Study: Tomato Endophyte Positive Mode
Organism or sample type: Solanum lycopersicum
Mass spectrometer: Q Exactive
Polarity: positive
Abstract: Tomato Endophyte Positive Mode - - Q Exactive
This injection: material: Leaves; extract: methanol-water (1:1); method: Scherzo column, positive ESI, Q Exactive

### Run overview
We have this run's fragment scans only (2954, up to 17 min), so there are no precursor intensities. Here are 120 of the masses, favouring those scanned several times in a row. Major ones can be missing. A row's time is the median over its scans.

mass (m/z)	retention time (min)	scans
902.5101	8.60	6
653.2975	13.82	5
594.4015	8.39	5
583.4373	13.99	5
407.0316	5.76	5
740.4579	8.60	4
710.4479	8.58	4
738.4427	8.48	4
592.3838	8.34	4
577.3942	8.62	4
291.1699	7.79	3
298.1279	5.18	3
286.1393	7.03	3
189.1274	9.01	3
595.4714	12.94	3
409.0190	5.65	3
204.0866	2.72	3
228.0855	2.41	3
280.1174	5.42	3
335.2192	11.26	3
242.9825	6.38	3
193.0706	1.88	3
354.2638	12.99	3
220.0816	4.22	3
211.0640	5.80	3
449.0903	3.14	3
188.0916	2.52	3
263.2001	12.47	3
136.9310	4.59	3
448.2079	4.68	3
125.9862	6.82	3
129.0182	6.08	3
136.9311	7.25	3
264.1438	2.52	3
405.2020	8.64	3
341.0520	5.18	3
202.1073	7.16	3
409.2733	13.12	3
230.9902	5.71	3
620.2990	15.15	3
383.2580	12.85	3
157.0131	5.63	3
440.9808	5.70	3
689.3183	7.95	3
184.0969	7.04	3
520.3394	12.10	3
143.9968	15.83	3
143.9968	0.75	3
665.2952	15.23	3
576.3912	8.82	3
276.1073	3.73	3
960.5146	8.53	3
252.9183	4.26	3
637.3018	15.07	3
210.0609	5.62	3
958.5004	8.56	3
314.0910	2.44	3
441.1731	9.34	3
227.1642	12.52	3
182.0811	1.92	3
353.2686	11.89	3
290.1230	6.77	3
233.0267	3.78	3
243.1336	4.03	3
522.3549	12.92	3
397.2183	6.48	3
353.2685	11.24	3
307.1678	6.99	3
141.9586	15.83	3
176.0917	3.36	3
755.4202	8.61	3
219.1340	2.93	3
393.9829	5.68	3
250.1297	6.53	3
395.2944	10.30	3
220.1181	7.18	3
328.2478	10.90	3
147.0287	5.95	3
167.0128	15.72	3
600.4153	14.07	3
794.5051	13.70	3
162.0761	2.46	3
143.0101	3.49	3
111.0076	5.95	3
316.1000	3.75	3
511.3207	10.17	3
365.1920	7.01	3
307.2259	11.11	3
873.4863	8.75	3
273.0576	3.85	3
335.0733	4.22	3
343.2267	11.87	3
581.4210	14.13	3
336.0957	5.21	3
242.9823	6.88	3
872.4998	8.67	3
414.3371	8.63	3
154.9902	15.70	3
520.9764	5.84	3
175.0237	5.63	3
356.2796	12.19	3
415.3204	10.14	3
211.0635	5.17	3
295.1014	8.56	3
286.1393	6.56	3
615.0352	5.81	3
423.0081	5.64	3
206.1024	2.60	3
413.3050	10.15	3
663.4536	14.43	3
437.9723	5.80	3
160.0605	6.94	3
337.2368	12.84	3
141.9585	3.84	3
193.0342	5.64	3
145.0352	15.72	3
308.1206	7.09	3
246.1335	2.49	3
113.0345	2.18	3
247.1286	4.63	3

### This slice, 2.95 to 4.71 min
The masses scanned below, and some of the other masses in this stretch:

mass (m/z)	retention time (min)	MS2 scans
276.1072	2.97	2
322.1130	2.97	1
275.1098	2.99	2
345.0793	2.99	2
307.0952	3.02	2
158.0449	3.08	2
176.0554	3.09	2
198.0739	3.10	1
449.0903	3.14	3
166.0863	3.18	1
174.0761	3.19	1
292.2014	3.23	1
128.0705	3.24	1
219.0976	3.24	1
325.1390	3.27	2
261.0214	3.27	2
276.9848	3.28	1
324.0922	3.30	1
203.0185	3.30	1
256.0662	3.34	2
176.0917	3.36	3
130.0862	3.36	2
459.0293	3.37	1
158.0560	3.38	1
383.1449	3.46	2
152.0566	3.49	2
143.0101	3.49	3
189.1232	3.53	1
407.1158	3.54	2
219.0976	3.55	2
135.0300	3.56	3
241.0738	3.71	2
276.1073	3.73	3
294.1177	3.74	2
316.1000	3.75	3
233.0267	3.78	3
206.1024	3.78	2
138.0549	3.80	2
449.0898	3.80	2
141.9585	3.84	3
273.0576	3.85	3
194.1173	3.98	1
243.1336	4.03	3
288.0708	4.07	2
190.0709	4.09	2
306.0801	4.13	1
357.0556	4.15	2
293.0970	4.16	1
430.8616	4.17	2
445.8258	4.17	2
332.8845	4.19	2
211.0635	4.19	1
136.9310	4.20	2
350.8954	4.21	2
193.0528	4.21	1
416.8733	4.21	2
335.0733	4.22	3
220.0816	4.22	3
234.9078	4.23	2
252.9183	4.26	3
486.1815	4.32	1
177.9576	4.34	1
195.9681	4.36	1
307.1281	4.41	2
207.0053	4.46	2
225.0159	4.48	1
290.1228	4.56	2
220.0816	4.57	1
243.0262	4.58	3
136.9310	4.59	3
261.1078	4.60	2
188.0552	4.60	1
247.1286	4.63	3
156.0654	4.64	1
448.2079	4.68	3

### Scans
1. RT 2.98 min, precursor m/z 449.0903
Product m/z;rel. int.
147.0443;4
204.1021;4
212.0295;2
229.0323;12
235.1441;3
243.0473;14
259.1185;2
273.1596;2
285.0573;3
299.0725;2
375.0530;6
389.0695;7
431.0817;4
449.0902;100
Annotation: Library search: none. Formula candidates: C19H23ClN2NaO5S+ 0.19. Mass differences fit C2H4O2 to 389.0695.

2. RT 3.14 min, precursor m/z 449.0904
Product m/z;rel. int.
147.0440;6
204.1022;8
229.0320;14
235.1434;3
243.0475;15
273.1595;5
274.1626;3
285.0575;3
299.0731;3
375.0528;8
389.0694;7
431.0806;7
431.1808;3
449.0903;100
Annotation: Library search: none. Formula: undetermined. Mass differences fit H2O to 431.0806, C2H4O2 to 389.0694.

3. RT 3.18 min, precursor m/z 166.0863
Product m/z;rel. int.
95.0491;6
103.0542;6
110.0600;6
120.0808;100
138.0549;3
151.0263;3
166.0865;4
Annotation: The ion is C9H12NO2+. Likely class: Carboxylic acids and derivatives.
Peak assignments: 95.0491 C6H7O+ (loss of C3H5NO); 103.0542 C8H7+ (loss of CH5NO2); 110.0600 C6H8NO+ (loss of C3H4O); 120.0808 C8H10N+ (loss of CH2O2); 166.0865 precursor

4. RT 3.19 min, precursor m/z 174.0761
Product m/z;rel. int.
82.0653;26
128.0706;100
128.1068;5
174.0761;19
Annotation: C7H12NO4+; most likely C7H11NO4 as [M+H]+. No structure assigned. Likely class: Carboxylic acids and derivatives.
Peak assignments: 82.0653 C5H8N+ (loss of C2H4O4); 128.0706 C6H10NO2+ (loss of CH2O2); 174.0761 precursor

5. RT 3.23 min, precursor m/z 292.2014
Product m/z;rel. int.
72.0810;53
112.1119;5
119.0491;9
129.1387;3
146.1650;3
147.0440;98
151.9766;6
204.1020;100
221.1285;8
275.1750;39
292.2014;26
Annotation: Level 3: related to the [M+H]+ ion of a known compound, NCCCCNCCCNC(=O)C=Cc1ccccc1, with +O (+15.9949 Da). Formula C16H25N3O2, [M+H]+. Suggests an extra oxygen (hydroxylated or oxidized form). The scaffold is a hypothesis.
Peak assignments: 72.0810 C4H10N+; 112.1119 C7H14N+ (loss of C9H12N2O2); 119.0491 C8H7O+ (loss of C8H19N3O); 147.0440 C9H7O2+ (loss of C7H19N3); 204.1020 C12H14NO2+ (loss of C4H12N2); 221.1285 C12H17N2O2+ (loss of C4H9N); 275.1750 C16H23N2O2+ (loss of NH3); 292.2014 precursor

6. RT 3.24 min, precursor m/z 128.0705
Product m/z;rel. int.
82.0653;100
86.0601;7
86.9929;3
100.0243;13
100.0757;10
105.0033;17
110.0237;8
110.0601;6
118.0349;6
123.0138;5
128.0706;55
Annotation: The ion is C6H10NO2+.
Peak assignments: 82.0653 C5H8N+ (loss of CH2O2); 86.0601 C4H8NO+ (loss of C2H2O); 100.0757 C5H10NO+ (loss of CO); 110.0601 C6H8NO+ (loss of H2O); 128.0706 precursor

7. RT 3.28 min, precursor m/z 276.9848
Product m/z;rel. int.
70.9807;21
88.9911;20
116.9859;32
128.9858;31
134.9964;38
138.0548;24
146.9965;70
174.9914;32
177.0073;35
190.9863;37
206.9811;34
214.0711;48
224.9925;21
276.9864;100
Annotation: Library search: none. Formula: undetermined.

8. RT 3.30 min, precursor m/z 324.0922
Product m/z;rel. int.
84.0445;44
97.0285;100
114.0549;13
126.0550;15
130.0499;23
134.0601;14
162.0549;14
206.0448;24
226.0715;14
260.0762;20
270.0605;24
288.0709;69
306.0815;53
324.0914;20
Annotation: Level 3: related to the [M+H]+ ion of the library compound, O=CC(NC(CCC(=O)O)C(=O)O)C(O)C(O)C(O)CO, with +O -H2 (+13.9793 Da). That gives C11H17NO10 ([M+H]+). The link is tentative.
Peak assignments: 84.0445 C4H6NO+; 97.0285 C5H5O2+; 114.0549 C5H8NO2+; 126.0550 C6H8NO2+ (loss of C5H10O8); 130.0499 C5H8NO3+ (loss of C6H10O7); 206.0448 C10H8NO4+; 226.0715 C10H12NO5+; 260.0762 C10H14NO7+ (loss of CH2O2 + H2O); 270.0605 C11H12NO7+ (loss of 3 H2O); 288.0709 C11H14NO8+ (loss of 2 H2O); 306.0815 C11H16NO9+ (loss of H2O); 324.0914 precursor

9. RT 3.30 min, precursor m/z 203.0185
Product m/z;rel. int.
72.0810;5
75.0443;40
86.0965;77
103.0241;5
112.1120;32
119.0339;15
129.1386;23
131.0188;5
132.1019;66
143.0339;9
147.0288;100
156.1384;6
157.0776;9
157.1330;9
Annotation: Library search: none. Formula: undetermined.

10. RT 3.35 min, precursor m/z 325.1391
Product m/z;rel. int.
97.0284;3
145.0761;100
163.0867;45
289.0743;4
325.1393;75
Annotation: C15H21N2O6+; most likely C15H20N2O6 as [M+H]+. No structure assigned. Likely class: Organooxygen compounds.
Candidates for C15H20N2O6 [M+H]+, with the chance of each: Cc1ccc2nc(COC3OC(CO)C(O)C(O)C3O)[nH]c2c1 (in silico), p=14%; not listed, p=86%
Peak assignments: 145.0761 C9H9N2+ (loss of C6H12O6); 163.0867 C9H11N2O+ (loss of C6H10O5); 325.1393 precursor

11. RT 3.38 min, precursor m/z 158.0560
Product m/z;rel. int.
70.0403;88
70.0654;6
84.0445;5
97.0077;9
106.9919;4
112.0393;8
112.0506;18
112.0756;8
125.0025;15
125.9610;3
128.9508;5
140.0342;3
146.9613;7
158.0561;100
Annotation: C5H8N3O3+; most likely C5H7N3O3 as [M+H]+. No structure assigned.
Candidates for C5H7N3O3 [M+H]+, with the chance of each: 2-hydroxy-3-(1,2,4-triazol-1-yl)propanoic acid, O=C(O)C(O)Cn1cncn1, p=21%; not listed, p=79%
Peak assignments: 70.0654 C4H8N+ (loss of CN2O3); 84.0445 C4H6NO+ (loss of CH2N2O2); 112.0506 C4H6N3O+ (loss of CH2O2); 158.0561 precursor

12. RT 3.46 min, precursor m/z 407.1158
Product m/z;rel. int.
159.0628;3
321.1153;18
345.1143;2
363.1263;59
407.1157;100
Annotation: C14H24NaO12+; most likely C14H24O12 as [M+Na]+. No structure assigned.
Peak assignments: 159.0628 C5H12NaO4+; 321.1153 C11H22NaO9+ (loss of C3H2O3); 345.1143 C13H22NaO9+ (loss of CH2O3); 363.1263 C13H24NaO10+ (loss of CO2); 407.1157 precursor

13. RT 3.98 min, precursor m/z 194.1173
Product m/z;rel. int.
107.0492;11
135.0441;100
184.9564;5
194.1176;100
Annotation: The ion is C11H16NO2+.
Peak assignments: 107.0492 C7H7O+ (loss of C4H9NO); 135.0441 C8H7O2+ (loss of C3H9N); 194.1176 precursor

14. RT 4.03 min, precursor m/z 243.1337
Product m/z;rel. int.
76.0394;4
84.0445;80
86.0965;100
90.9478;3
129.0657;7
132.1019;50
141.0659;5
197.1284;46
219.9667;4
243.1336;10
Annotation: C11H19N2O4+; most likely C11H18N2O4 as [M+H]+. No structure assigned. Likely class: Carboxylic acids and derivatives.
Candidates for C11H18N2O4 [M+H]+, with the chance of each: 3-(5-butan-2-yl-3,6-dioxopiperazin-2-yl)propanoic acid, CCC(C)C1NC(=O)C(CCC(=O)O)NC1=O, p=5%; PyroglutamylIsoleucine, CCC(C)C(NC(=O)C1CCC(=O)N1)C(=O)O, p=5%; Pyroglutamylleucine, CC(C)CC(NC(=O)C1CCC(=O)N1)C(=O)O, p=5%; not listed, p=85%
Peak assignments: 84.0445 C4H6NO+ (loss of C7H13NO3); 86.0965 C5H12N+ (loss of C6H7NO4); 129.0657 C5H9N2O2+ (loss of C6H10O2); 132.1019 C6H14NO2+ (loss of C5H5NO2); 141.0659 C6H9N2O2+ (loss of C5H10O2); 197.1284 C10H17N2O2+ (loss of CH2O2); 243.1336 precursor

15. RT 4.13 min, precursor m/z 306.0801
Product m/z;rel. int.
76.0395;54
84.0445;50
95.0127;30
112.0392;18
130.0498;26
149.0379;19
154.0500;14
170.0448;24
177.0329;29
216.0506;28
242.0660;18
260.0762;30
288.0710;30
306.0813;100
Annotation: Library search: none. Formula: undetermined. Small ions: 154.0500 C7H8NO3+, 130.0498 C5H8NO3+, 112.0392 C5H6NO2+, 95.0127 C5H3O2+, 84.0445 C4H6NO+, 76.0395 C2H6NO2+. Often a marker: 84.0445 (glutamate or glutamine fragment); isomers are possible.

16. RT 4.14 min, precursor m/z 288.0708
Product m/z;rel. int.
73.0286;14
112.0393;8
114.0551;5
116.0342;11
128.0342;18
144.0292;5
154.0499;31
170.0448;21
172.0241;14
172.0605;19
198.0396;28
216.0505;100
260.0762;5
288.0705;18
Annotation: The ion is C11H14NO8+.
Peak assignments: 73.0286 C3H5O2+; 112.0393 C5H6NO2+ (loss of C6H8O6); 114.0551 C5H8NO2+ (loss of C6H6O6); 116.0342 C4H6NO3+ (loss of C7H8O5); 128.0342 C5H6NO3+ (loss of C6H8O5); 144.0292 C5H6NO4+ (loss of C6H8O4); 154.0499 C7H8NO3+ (loss of C4H6O5); 170.0448 C7H8NO4+ (loss of C4H6O4); 172.0241 C6H6NO5+ (loss of C5H8O3); 172.0605 C7H10NO4+ (loss of C4H4O4); 198.0396 C8H8NO5+ (loss of C3H6O3); 216.0505 C8H10NO6+ (loss of C3H4O2); 260.0762 C10H14NO7+ (loss of CO); 288.0705 precursor

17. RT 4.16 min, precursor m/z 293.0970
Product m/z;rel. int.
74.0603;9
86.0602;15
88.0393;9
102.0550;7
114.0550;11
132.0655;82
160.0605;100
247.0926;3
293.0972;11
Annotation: Level 2: EDTA | C10H16N2O8 | [M+H]+ | O=C(O)CN(CCN(CC(=O)O)CC(=O)O)CC(=O)O. (Carboxylic acids and derivatives).
Peak assignments: 74.0603 C3H8NO+; 86.0602 C4H8NO+; 88.0393 C3H6NO2+; 102.0550 C4H8NO2+ (loss of C6H9NO6); 114.0550 C5H8NO2+ (loss of C5H9NO6); 132.0655 C5H10NO3+ (loss of C5H7NO5); 160.0605 C6H10NO4+ (loss of C4H7NO4); 247.0926 C9H15N2O6+ (loss of CH2O2); 293.0972 precursor

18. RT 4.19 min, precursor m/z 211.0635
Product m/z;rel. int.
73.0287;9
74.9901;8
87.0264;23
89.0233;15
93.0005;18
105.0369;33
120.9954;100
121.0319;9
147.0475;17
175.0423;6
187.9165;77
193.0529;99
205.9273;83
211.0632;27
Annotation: C7H15O5S+; most likely C7H14O5S as [M+H]+. No structure assigned.
Peak assignments: 73.0287 C3H5O2+ (loss of C4H10O3S); 74.9901 C2H3OS+ (loss of C5H12O4); 87.0264 C4H7S+ (loss of C3H8O5); 89.0233 C3H5O3+ (loss of C4H10O2S); 93.0005 C2H5O2S+ (loss of C5H10O3); 105.0369 C4H9OS+ (loss of C3H6O4); 120.9954 C3H5O3S+ (loss of C4H10O2); 121.0319 C4H9O2S+ (loss of C3H6O3); 147.0475 C6H11O2S+ (loss of CH2O2 + H2O); 175.0423 C7H11O3S+ (loss of 2 H2O); 193.0529 C7H13O4S+ (loss of H2O); 211.0632 precursor

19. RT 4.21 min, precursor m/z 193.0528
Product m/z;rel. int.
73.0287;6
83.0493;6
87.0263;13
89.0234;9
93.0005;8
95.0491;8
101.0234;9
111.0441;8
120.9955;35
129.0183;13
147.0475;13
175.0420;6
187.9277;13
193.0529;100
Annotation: Appears at about the same time as scan 18, and the two masses fit one molecule, C7H14O5S, as [M+H]+ there and [M+H-H2O]+ here. That would make the ion C7H13O4S+.
Peak assignments: 73.0287 C3H5O2+ (loss of C4H8O2S); 83.0493 C5H7O+ (loss of C2H6O3S); 87.0263 C4H7S+ (loss of C3H6O4); 89.0234 C3H5O3+ (loss of C4H8OS); 93.0005 C2H5O2S+ (loss of C5H8O2); 95.0491 C6H7O+; 101.0234 C4H5O3+ (loss of C3H8OS); 111.0441 C6H7O2+; 120.9955 C3H5O3S+ (loss of C4H8O); 129.0183 C5H5O4+; 147.0475 C6H11O2S+ (loss of CH2O2); 175.0420 C7H11O3S+ (loss of H2O); 193.0529 precursor

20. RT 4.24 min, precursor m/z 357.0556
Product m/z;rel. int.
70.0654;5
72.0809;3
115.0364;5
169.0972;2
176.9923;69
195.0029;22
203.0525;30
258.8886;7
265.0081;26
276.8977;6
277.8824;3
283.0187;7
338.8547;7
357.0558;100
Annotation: C9H19NaO11P+; most likely C9H19O11P as [M+Na]+. No structure assigned.
Candidates for C9H19O11P [M+Na]+, with the chance of each: Glycerylphosphoinositol, O=P(O)(OCC(O)CO)OC1C(O)C(O)C(O)C(O)C1O, p=40%; O=P(O)(OC(CO)CO)OC1C(O)C(O)C(O)C(O)C1O (in silico), p=5%; O=P(O)(OCC(O)CO)OC1OC(CO)C(O)C(O)C1O, p=4%; not listed, p=51%
Peak assignments: 115.0364 C3H8NaO3+; 176.9923 C3H7NaO5P+ (loss of C6H12O6); 195.0029 C3H9NaO6P+ (loss of C6H10O5); 203.0525 C6H12NaO6+ (loss of C3H7O5P); 265.0081 C6H11NaO8P+ (loss of C3H8O3); 283.0187 C6H13NaO9P+ (loss of C3H6O2); 357.0558 precursor

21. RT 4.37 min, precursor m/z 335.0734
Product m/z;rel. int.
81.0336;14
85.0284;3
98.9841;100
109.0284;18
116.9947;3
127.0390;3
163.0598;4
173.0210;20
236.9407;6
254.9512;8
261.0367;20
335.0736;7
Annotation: Elutes with scan 20, and together they fit one molecule, C9H19O11P, as [M+Na]+ there and [M+H]+ here. The ion is then C9H20O11P+.
Candidates for C9H19O11P [M+H]+, with the chance of each: Glycerylphosphoinositol, O=P(O)(OCC(O)CO)OC1C(O)C(O)C(O)C(O)C1O, p=39%; O=P(O)(OCC(O)CO)OC1OC(CO)C(O)C(O)C1O, p=4%; O=P(O)(OC(CO)CO)OC1C(O)C(O)C(O)C(O)C1O (in silico), p=3%; not listed, p=54%
Peak assignments: 81.0336 C5H5O+; 98.9841 H4O4P+; 109.0284 C6H5O2+; 163.0598 C6H11O5+ (loss of C3H9O6P); 173.0210 C3H10O6P+ (loss of C6H10O5); 261.0367 C6H14O9P+ (loss of C3H6O2); 335.0736 precursor

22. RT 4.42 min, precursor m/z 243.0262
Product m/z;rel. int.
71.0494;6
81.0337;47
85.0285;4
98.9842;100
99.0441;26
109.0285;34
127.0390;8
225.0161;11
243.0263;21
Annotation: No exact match. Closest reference: 6-phosphogluconic acid, O=C(O)C(O)C(O)C(O)C(O)COP(=O)(O)O ([M+H-H2O]+ 259.0213), shifted by -15.9949 (-O). Ion formula C6H12O8P+. The formula is firmer than the structure.
Peak assignments: 71.0494 C4H7O+ (loss of C2H5O7P); 81.0337 C5H5O+; 85.0285 C4H5O2+ (loss of C2H7O6P); 98.9842 H4O4P+ (loss of C6H8O4); 99.0441 C5H7O2+ (loss of CH5O6P); 109.0285 C6H5O2+; 243.0263 precursor

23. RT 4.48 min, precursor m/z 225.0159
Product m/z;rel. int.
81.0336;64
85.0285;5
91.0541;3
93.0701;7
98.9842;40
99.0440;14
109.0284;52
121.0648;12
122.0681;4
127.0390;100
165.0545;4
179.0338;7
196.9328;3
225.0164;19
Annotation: The ion is C6H10O7P+.
Candidates, with the chance of each: O=P1(O)OCC2OC(O)C(O)C(O)C2O1 as [M+H-H2O]+, p=6%; O=C1C=CC(C(O)COP(=O)(O)O)O1 as [M+H]+, p=4%; O=C1COP(=O)(O)OCC(O)C(O)C1O as [M+H-H2O]+, p=4%; not listed, p=86%
Peak assignments: 81.0336 C5H5O+ (loss of CH5O6P); 85.0285 C4H5O2+ (loss of C2H5O5P); 98.9842 H4O4P+ (loss of C6H6O3); 99.0440 C5H7O2+ (loss of CH3O5P); 109.0284 C6H5O2+; 127.0390 C6H7O3+ (loss of H3PO4); 225.0164 precursor

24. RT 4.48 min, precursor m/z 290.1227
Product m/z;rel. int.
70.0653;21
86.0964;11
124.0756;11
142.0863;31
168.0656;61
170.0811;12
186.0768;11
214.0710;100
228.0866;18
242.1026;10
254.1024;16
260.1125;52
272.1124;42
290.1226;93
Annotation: C12H20NO7+; most likely C12H19NO7 as [M+H]+. No structure assigned.
Peak assignments: 70.0653 C4H8N+; 86.0964 C5H12N+; 124.0756 C7H10NO+ (loss of C5H10O6); 142.0863 C7H12NO2+ (loss of C5H8O5); 168.0656 C8H10NO3+ (loss of C4H10O4); 170.0811 C8H12NO3+ (loss of C4H8O4); 186.0768 C8H12NO4+ (loss of C4H8O3); 214.0710 C9H12NO5+ (loss of C3H8O2); 228.0866 C10H14NO5+ (loss of C2H6O2); 242.1026 C11H16NO5+ (loss of CH4O2); 254.1024 C12H16NO5+ (loss of 2 H2O); 260.1125 C11H18NO6+ (loss of CH2O); 272.1124 C12H18NO6+ (loss of H2O); 290.1226 precursor

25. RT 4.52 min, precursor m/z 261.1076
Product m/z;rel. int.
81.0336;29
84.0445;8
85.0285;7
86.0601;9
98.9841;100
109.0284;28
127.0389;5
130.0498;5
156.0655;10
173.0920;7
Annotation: The ion is C10H17N2O6+. Another ion of the same compound would help confirm this. Much of the strong signal is not assigned to this ion.

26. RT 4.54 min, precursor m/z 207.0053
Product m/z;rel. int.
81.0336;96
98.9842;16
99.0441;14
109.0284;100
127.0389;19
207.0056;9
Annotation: The ion is C6H8O6P+.
Peak assignments: 81.0336 C5H5O+ (loss of CH3O5P); 98.9842 H4O4P+ (loss of C6H4O2); 99.0441 C5H7O2+ (loss of CHO4P); 109.0284 C6H5O2+ (loss of H3PO4); 127.0389 C6H7O3+ (loss of HPO3); 207.0056 precursor

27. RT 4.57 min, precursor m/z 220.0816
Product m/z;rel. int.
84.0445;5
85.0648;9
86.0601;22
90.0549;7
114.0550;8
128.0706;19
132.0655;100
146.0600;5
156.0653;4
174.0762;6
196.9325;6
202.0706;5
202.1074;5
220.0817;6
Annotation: Likely 2-(1-carboxyethylamino)pentanedioic acid, CC(NC(CCC(=O)O)C(=O)O)C(=O)O (C8H13NO6, [M+H]+). Likely class: Carboxylic acids and derivatives.
Candidates for C8H13NO6 [M+H]+, with the chance of each: 2-(1-carboxyethylamino)pentanedioic acid, CC(NC(CCC(=O)O)C(=O)O)C(=O)O, p=75%; 2-(1-carboxypropan-2-ylamino)butanedioic acid, CC(CC(=O)O)NC(CC(=O)O)C(=O)O, p=4%; not listed, p=21%
Peak assignments: 84.0445 C4H6NO+ (loss of C4H8O5); 85.0648 C5H9O+ (loss of C3H5NO5); 86.0601 C4H8NO+ (loss of C4H6O5); 90.0549 C3H8NO2+ (loss of C5H6O4); 114.0550 C5H8NO2+ (loss of C3H6O4); 128.0706 C6H10NO2+ (loss of C2H4O4); 132.0655 C5H10NO3+ (loss of C3H4O3); 174.0762 C7H12NO4+ (loss of CH2O2); 202.0706 C8H12NO5+ (loss of H2O); 220.0817 precursor

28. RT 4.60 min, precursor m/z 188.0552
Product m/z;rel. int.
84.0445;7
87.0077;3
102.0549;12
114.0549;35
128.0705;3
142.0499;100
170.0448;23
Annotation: The ion is C7H10NO5+. Likely class: Carboxylic acids and derivatives.
Candidates for C7H9NO5 [M+H]+, with the chance of each: Macpca, O=C(O)CC(=O)NC1(C(=O)O)CC1, p=22%; not listed, p=78%
Peak assignments: 84.0445 C4H6NO+ (loss of C3H4O4); 102.0549 C4H8NO2+ (loss of C3H2O3); 114.0549 C5H8NO2+ (loss of C2H2O3); 142.0499 C6H8NO3+ (loss of CH2O2); 170.0448 C7H8NO4+ (loss of H2O)

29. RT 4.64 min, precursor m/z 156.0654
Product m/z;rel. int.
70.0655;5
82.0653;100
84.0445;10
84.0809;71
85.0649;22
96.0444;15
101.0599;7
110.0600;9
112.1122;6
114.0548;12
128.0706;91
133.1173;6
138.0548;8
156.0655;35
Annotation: The ion is C7H10NO3+.
Peak assignments: 70.0655 C4H8N+ (loss of C3H2O3); 82.0653 C5H8N+ (loss of C2H2O3); 84.0445 C4H6NO+ (loss of C3H4O2); 84.0809 C5H10N+ (loss of C2O3); 85.0649 C5H9O+ (loss of C2HNO2); 96.0444 C5H6NO+ (loss of C2H4O2); 101.0599 C5H9O2+ (loss of C2HNO); 110.0600 C6H8NO+ (loss of CH2O2); 114.0548 C5H8NO2+ (loss of C2H2O); 128.0706 C6H10NO2+ (loss of CO); 138.0548 C7H8NO2+ (loss of H2O); 156.0655 precursor

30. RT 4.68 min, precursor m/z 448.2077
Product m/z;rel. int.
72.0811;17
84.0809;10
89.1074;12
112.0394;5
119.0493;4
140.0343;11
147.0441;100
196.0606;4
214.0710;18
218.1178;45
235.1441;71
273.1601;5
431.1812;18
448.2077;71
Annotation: C22H30N3O7+; most likely C22H29N3O7 as [M+H]+. No structure assigned.
Peak assignments: 72.0811 C4H10N+; 84.0809 C5H10N+; 89.1074 C4H13N2+; 112.0394 C5H6NO2+; 140.0343 C6H6NO3+; 147.0441 C9H7O2+; 196.0606 C9H10NO4+; 214.0710 C9H12NO5+; 218.1178 C13H16NO2+; 235.1441 C13H19N2O2+; 273.1601 C16H21N2O2+ (loss of C6H9NO5); 431.1812 C22H27N2O7+ (loss of NH3); 448.2077 precursor

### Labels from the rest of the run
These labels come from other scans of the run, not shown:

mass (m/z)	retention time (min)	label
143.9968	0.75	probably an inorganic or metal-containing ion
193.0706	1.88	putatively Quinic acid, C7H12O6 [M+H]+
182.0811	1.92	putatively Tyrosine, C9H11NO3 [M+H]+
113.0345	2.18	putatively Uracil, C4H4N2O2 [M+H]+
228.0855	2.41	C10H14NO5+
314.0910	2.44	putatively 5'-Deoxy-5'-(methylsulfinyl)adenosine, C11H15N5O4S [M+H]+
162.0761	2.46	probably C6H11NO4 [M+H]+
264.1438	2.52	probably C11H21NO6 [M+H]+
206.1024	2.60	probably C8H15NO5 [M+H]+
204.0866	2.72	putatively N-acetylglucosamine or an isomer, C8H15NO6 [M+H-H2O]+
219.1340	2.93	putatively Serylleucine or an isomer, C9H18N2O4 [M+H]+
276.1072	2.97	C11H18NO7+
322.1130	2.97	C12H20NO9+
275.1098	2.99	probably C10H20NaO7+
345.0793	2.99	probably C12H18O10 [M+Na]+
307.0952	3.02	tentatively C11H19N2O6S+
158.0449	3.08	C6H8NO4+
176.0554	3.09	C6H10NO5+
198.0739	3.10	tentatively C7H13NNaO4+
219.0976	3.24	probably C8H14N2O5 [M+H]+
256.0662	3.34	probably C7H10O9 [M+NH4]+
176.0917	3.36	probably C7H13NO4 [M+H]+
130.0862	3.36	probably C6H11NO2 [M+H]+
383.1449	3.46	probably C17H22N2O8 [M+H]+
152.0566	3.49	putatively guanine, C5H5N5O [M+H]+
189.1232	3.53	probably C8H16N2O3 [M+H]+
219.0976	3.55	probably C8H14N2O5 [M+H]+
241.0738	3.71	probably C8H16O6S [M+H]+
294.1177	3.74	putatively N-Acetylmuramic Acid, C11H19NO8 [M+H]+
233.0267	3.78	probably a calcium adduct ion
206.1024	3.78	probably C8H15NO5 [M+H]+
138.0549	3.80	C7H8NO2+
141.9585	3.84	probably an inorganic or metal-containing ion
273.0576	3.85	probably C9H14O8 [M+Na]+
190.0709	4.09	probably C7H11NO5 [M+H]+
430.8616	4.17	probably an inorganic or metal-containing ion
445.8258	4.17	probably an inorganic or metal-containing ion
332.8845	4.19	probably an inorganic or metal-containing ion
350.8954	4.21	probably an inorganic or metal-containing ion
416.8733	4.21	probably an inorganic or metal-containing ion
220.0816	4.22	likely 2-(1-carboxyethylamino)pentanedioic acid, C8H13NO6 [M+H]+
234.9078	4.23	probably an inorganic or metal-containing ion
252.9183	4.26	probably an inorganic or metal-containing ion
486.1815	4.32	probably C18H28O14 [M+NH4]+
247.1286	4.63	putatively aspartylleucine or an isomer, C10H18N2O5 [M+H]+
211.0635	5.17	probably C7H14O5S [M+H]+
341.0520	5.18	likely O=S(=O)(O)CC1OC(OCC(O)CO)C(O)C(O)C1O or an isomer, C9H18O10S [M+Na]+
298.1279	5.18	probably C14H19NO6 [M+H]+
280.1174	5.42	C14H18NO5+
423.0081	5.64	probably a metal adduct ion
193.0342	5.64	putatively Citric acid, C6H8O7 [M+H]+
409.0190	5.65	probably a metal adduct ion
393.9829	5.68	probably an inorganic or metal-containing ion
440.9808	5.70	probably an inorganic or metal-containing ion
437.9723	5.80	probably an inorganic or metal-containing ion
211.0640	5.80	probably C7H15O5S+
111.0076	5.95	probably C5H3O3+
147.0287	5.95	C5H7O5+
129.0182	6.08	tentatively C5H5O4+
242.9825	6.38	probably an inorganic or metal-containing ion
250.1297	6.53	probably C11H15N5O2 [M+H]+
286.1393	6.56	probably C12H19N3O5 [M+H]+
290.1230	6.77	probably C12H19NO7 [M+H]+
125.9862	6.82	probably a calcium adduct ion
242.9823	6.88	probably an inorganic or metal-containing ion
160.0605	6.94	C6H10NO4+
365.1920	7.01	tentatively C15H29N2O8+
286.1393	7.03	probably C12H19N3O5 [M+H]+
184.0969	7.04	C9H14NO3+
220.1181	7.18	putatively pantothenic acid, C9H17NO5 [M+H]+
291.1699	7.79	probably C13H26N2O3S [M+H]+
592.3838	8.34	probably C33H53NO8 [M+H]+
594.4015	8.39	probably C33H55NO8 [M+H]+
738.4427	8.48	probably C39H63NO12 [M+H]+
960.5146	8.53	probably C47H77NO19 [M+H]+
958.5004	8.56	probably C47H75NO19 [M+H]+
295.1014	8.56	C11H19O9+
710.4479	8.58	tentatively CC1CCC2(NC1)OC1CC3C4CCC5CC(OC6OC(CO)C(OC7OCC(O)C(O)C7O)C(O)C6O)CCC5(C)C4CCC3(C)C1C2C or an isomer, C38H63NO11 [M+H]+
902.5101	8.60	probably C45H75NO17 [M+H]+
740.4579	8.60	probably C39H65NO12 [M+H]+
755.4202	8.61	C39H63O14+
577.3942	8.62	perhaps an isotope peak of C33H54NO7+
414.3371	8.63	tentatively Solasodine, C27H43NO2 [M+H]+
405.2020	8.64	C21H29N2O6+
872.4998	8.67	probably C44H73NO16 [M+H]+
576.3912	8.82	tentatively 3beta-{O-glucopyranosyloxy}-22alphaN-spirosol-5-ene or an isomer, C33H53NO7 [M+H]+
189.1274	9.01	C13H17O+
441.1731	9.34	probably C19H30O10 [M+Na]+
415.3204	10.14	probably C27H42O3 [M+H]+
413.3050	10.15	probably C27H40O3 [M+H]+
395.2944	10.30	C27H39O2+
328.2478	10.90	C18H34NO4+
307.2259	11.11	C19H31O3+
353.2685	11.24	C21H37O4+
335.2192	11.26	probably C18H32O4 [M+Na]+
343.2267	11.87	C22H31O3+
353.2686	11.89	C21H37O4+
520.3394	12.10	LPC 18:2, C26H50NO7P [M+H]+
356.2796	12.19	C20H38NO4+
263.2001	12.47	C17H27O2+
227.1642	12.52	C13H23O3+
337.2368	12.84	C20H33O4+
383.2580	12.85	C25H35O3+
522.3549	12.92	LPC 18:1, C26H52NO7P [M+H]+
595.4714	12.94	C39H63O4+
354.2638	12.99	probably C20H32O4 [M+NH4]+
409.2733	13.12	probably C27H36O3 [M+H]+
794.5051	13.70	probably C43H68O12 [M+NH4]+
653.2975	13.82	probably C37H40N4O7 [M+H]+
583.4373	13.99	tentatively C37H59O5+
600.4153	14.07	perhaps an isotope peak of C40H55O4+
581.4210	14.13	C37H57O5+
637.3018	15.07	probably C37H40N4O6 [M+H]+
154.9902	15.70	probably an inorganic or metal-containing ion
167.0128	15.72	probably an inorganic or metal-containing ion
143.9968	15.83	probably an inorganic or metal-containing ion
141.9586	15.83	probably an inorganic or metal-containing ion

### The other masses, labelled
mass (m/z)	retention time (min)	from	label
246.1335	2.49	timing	probably [M+H-H2O]+ of the molecule that gives 264.1438 (C11H21NO6)
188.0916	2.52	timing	probably [M+H-H2O]+ of the molecule that gives 206.1024 (C8H15NO5)
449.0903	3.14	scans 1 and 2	unknown
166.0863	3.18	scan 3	C9H12NO2+
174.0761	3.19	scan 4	probably C7H11NO4 [M+H]+
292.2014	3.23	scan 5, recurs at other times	probably C16H25N3O2 [M+H]+ (perhaps background, or a peak's tail)
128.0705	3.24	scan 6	C6H10NO2+
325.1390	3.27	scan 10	probably C15H20N2O6 [M+H]+
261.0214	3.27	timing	probably [M+Na]+ of the molecule that gives 256.0662 (C7H10O9)
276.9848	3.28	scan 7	unknown
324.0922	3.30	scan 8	probably C11H17NO10 [M+H]+
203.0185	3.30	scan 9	unknown
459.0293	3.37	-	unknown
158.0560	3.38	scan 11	probably C5H7N3O3 [M+H]+
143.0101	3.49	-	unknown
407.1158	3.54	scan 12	probably C14H24O12 [M+Na]+
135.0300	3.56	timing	probably [M+H-NH3]+ of the molecule that gives 152.0566 (putatively guanine)
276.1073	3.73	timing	probably [M+H-H2O]+ of the molecule that gives 294.1177 (putatively N-Acetylmuramic Acid)
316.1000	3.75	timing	probably [M+Na]+ of the molecule that gives 294.1177 (putatively N-Acetylmuramic Acid)
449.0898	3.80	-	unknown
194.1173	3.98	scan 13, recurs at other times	C11H16NO2+ (perhaps background, or a peak's tail)
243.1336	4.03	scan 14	probably C11H18N2O4 [M+H]+
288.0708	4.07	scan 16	C11H14NO8+
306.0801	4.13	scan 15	unknown
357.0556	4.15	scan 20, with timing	probably [M+Na]+ of the molecule that gives 335.0733 (C9H19O11P)
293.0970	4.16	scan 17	putatively EDTA, C10H16N2O8 [M+H]+, usually a lab contaminant
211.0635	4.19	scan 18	probably C7H14O5S [M+H]+
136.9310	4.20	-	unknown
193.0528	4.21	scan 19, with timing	probably [M+H-H2O]+ of the molecule that gives 211.0635 (C7H14O5S)
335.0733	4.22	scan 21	probably C9H19O11P [M+H]+
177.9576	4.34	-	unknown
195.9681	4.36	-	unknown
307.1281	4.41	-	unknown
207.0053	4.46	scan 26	C6H8O6P+
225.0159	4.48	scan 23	C6H10O7P+
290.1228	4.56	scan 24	probably C12H19NO7 [M+H]+
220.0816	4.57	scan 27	likely 2-(1-carboxyethylamino)pentanedioic acid, C8H13NO6 [M+H]+
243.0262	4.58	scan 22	C6H12O8P+
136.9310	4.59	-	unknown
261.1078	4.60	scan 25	probably C10H17N2O6+ (the spectrum may be mixed)
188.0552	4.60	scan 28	C7H10NO5+
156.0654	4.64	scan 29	C7H10NO3+
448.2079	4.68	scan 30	probably C22H29N3O7 [M+H]+
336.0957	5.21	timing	probably [M+NH4]+ of the molecule that gives 341.0520 (likely O=S(=O)(O)CC1OC(OCC(O)CO)C(O)C(O)C1O or an isomer)
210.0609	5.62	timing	probably [M+NH4]+ of the molecule that gives 193.0342 (putatively Citric acid)
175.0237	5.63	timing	probably [M+H-H2O]+ of the molecule that gives 193.0342 (putatively Citric acid)
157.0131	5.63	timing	probably [M+H-2H2O]+ of the molecule that gives 193.0342 (putatively Citric acid)
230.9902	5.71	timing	probably [M+K]+ of the molecule that gives 193.0342 (putatively Citric acid)
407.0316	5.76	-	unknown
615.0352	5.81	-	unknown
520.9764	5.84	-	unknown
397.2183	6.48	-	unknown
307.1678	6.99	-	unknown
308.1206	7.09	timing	probably [M+Na]+ of the molecule that gives 286.1393 (C12H19N3O5)
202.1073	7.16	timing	probably [M+H-H2O]+ of the molecule that gives 220.1181 (putatively pantothenic acid)
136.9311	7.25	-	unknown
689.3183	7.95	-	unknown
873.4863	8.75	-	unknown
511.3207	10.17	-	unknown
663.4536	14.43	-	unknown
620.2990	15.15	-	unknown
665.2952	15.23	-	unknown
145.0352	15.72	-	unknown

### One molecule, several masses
- At 2.52 min, 2 masses probably come from one molecule, C11H21NO6: 264.1438 [M+H]+ and 246.1335 [M+H-H2O]+.
- At 2.60 min, 2 masses probably come from one molecule, C8H15NO5: 206.1024 [M+H]+ and 188.0916 [M+H-H2O]+.
- At 3.34 min, 2 masses probably come from one molecule, C7H10O9: 256.0662 [M+NH4]+ and 261.0214 [M+Na]+.
- At 3.49 min, 2 masses probably come from one molecule, putatively guanine (C5H5N5O): 152.0566 [M+H]+ and 135.0300 [M+H-NH3]+.
- At 3.74 min, 3 masses probably come from one molecule, putatively N-Acetylmuramic Acid (C11H19NO8): 294.1177 [M+H]+, 316.1000 [M+Na]+ and 276.1073 [M+H-H2O]+.
- At 4.19 min, 2 masses probably come from one molecule, C7H14O5S: 211.0635 [M+H]+ and 193.0528 [M+H-H2O]+.
- At 4.22 min, 2 masses probably come from one molecule, C9H19O11P: 335.0733 [M+H]+ and 357.0556 [M+Na]+.
- At 5.18 min, 2 masses probably come from one molecule, likely O=S(=O)(O)CC1OC(OCC(O)CO)C(O)C(O)C1O or an isomer (C9H18O10S): 341.0520 [M+Na]+ and 336.0957 [M+NH4]+.
- At 5.64 min, 5 masses probably come from one molecule, putatively Citric acid (C6H8O7): 193.0342 [M+H]+, 210.0609 [M+NH4]+, 230.9902 [M+K]+, 175.0237 [M+H-H2O]+ and 157.0131 [M+H-2H2O]+.
- At 7.03 min, 2 masses probably come from one molecule, C12H19N3O5: 286.1393 [M+H]+ and 308.1206 [M+Na]+.
- At 7.18 min, 2 masses probably come from one molecule, putatively pantothenic acid (C9H17NO5): 220.1181 [M+H]+ and 202.1073 [M+H-H2O]+.